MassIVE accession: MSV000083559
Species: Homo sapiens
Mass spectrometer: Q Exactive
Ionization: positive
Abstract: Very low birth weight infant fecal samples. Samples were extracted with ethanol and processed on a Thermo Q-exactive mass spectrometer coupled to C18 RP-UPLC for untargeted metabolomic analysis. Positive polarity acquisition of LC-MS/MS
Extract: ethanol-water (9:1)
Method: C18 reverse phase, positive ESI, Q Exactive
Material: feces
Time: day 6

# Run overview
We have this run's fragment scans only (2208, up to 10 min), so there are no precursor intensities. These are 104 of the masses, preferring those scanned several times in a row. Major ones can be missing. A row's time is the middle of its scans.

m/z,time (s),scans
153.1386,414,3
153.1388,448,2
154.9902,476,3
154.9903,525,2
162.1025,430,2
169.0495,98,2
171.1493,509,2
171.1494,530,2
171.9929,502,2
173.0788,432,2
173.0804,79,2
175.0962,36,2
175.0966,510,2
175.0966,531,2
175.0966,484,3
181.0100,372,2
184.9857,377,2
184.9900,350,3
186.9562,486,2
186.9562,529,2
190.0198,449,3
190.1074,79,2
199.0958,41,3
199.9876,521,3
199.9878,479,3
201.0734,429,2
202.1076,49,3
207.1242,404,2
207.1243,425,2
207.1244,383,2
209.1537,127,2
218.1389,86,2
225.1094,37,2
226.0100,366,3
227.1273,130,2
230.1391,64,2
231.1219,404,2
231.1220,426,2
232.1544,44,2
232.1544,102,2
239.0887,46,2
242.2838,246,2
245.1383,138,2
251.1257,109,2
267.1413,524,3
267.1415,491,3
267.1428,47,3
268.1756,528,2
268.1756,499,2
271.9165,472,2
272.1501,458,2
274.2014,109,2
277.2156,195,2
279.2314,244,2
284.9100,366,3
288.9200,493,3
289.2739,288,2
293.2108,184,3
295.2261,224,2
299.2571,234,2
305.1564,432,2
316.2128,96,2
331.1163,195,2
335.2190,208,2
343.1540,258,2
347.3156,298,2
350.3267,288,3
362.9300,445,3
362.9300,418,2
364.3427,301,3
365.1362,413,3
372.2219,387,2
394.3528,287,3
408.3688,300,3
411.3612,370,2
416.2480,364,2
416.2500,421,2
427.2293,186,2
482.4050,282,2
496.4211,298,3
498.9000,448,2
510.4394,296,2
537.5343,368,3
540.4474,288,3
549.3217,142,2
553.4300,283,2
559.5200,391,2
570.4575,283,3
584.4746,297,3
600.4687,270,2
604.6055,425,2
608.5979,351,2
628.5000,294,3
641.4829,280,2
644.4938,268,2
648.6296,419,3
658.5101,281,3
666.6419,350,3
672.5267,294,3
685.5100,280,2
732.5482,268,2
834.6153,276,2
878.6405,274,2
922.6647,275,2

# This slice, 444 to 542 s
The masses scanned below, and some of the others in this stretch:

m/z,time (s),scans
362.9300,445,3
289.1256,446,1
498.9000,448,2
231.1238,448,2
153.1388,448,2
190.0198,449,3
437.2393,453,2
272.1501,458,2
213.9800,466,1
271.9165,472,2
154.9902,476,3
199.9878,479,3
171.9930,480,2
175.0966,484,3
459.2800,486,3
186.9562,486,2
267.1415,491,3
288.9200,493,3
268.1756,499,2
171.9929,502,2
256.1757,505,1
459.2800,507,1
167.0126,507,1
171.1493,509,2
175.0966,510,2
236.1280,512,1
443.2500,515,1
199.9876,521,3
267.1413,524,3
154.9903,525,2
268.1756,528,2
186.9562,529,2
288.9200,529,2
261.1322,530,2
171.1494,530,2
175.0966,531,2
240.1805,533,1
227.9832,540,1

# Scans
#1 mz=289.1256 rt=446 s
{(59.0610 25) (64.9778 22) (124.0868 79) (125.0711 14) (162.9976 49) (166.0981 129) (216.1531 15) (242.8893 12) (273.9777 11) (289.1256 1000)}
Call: Tentative composition C11H22NaO7+. Another ion of the same compound would help confirm this.
Fragment ions: 166.0981 C10H14O2+• | 289.1256 C11H22NaO7+ precursor

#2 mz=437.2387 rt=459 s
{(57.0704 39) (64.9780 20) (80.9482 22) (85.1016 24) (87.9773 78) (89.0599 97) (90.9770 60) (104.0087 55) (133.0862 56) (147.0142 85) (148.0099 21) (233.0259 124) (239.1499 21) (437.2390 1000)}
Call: Likely Nonaethylene glycol, OCCOCCOCCOCCOCCOCCOCCOCCOCCO (C18H38O10, [M+Na]+). Another ion of the same compound would help confirm this.
Fragment ions: 57.0704 C4H9+ | 85.1016 C6H13+ | 89.0599 C4H9O2+ (*CCOCCO) | 239.1499 C10H23O6+ (*OCCOCCOCCOCCOCCO) | 437.2390 C18H38NaO10+ precursor

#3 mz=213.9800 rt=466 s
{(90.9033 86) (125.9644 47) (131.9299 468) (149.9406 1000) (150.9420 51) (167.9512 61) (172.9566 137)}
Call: Likely inorganic or metal-containing ion.

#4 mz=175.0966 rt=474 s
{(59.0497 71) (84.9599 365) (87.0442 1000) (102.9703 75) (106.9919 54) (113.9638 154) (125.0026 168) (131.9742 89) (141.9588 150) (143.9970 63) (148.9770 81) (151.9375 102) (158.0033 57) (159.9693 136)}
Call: Tentative composition C8H15O4+. Much of the strong signal is not assigned to this ion.

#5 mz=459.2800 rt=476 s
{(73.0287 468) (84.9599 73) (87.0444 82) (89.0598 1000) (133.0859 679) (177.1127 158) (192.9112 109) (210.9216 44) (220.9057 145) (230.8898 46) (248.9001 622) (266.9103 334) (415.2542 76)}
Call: [M+H]+ of C20H42O11; probably decaethylene glycol, OCCOCCOCCOCCOCCOCCOCCOCCOCCOCCO or a near isomer. Likely class: Organooxygen compounds.
Fragment ions: 73.0287 C3H5O2+ | 87.0444 C4H7O2+ | 89.0598 C4H9O2+ | 177.1127 C8H17O4+ | 415.2542 C18H39O10+ (loss of C2H4O)
Chance of each structure for C20H42O11 [M+H]+: decaethylene glycol, OCCOCCOCCOCCOCCOCCOCCOCCOCCOCCO 0.43 | something else 0.57

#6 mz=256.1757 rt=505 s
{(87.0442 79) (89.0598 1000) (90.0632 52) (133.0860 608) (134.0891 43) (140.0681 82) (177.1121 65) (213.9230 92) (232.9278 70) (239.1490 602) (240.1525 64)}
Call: Likely pentaethylene glycol, OCCOCCOCCOCCOCCO (C10H22O6, [M+NH4]+). Likely class: Organooxygen compounds.
Fragment ions: 87.0442 C4H7O2+ | 89.0598 C4H9O2+ (*CCOCCO) | 177.1121 C8H17O4+ (*CCOCCOCCOCCO) | 239.1490 C10H23O6+ (loss of NH3)
Chance of each structure for C10H22O6 [M+NH4]+: pentaethylene glycol, OCCOCCOCCOCCOCCO 0.89 | something else 0.11

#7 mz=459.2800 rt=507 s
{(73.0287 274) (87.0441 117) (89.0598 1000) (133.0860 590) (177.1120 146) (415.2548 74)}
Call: [M+H]+ of C20H42O11; probably decaethylene glycol, OCCOCCOCCOCCOCCOCCOCCOCCOCCOCCO or a near isomer. Likely class: Organooxygen compounds.
Fragment ions: 73.0287 C3H5O2+ | 87.0441 C4H7O2+ | 89.0598 C4H9O2+ | 177.1120 C8H17O4+ | 415.2548 C18H39O10+ (loss of C2H4O)
Chance of each structure for C20H42O11 [M+H]+: decaethylene glycol, OCCOCCOCCOCCOCCOCCOCCOCCOCCOCCO 0.45 | something else 0.55

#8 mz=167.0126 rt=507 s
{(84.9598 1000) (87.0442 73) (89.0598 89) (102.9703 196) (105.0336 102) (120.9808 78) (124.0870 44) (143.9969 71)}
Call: Likely inorganic or metal-containing ion.

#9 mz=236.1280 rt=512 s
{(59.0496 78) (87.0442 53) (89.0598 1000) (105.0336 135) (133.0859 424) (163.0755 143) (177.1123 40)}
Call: Tentative composition C13H18NO3+.
Fragment ions: 59.0496 C3H7O+ (loss of C10H11NO2) | 87.0442 C4H7O2+ (loss of C9H11NO) | 105.0336 C7H5O+ (loss of C6H13NO2) | 163.0755 C10H11O2+ (loss of C3H7NO)

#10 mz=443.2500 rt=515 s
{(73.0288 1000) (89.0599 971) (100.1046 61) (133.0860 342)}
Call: Likely formula C19H38O11 ([M+H]+, ion C19H39O11+).
Fragment ions: 73.0288 C3H5O2+ | 89.0599 C4H9O2+
Chance of each structure for C19H38O11 [M+H]+: O=COCCOCCOCCOCCOCCOCCOCCOCCOCCO (in silico) 0.17 | O=C(O)CCOCCOCCOCCOCCOCCOCCOCCOCCO 0.05 | something else 0.78

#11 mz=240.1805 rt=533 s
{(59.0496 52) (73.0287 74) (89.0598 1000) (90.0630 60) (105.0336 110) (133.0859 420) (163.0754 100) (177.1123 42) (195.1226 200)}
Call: Tentatively 3,6,9,12-Tetraoxatetradecan-1-ol, CCOCCOCCOCCOCCO or a related isomer (C10H22O5, [M+NH4]+). Likely class: Organooxygen compounds.
Fragment ions: 59.0496 C3H7O+ | 73.0287 C3H5O2+ | 89.0598 C4H9O2+ | 177.1123 C8H17O4+ | 195.1226 C8H19O5+ (loss of C2H7N)
Chance of each structure for C10H22O5 [M+NH4]+: 3,6,9,12-Tetraoxatetradecan-1-ol, CCOCCOCCOCCOCCO 0.44 | something else 0.56

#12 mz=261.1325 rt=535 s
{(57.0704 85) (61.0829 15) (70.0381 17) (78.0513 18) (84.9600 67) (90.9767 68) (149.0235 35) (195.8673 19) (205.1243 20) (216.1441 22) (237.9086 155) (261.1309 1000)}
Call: Tentative composition C10H22NaO6+. Another ion of the same compound would help confirm this.

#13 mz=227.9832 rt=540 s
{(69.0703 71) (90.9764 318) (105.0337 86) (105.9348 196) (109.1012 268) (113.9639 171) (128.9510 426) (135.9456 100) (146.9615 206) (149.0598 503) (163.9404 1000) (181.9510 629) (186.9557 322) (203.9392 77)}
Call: Likely inorganic or metal-containing ion.

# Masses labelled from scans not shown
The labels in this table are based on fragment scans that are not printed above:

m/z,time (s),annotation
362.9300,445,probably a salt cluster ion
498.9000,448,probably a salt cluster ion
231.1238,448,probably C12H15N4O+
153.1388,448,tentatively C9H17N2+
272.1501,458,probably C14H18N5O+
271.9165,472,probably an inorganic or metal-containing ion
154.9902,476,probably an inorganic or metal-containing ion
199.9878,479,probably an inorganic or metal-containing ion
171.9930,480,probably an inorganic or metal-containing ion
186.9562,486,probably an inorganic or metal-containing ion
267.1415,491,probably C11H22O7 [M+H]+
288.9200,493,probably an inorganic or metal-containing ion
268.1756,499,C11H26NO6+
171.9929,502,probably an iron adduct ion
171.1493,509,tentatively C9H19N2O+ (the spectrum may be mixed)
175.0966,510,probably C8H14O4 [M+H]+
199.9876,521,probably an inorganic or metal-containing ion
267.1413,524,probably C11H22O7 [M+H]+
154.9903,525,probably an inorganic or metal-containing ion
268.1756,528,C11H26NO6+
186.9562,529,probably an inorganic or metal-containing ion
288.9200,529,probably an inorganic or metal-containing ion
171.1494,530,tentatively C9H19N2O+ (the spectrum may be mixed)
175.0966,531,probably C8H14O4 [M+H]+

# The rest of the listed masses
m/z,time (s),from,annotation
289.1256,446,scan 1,tentatively C11H22NaO7+
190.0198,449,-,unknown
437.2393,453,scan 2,"likely Nonaethylene glycol, C18H38O10 [M+Na]+, usually a lab contaminant"
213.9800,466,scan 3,probably an inorganic or metal-containing ion
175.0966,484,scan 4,tentatively C8H15O4+ (the spectrum may be mixed)
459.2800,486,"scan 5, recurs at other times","likely decaethylene glycol or an isomer, C20H42O11 [M+H]+, usually a lab contaminant (perhaps background, or a peak's tail)"
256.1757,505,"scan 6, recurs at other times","likely pentaethylene glycol, C10H22O6 [M+NH4]+, usually a lab contaminant (perhaps background, or a peak's tail)"
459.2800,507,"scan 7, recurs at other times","likely decaethylene glycol or an isomer, C20H42O11 [M+H]+, usually a lab contaminant (perhaps background, or a peak's tail)"
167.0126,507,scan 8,probably an inorganic or metal-containing ion
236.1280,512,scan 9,tentatively C13H18NO3+
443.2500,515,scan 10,probably C19H38O11 [M+H]+
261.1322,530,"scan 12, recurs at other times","tentatively C10H22NaO6+ (perhaps background, or a peak's tail)"
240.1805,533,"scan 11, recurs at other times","tentatively 3,6,9,12-Tetraoxatetradecan-1-ol or an isomer, C10H22O5 [M+NH4]+, usually a lab contaminant (perhaps background, or a peak's tail)"
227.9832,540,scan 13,probably an inorganic or metal-containing ion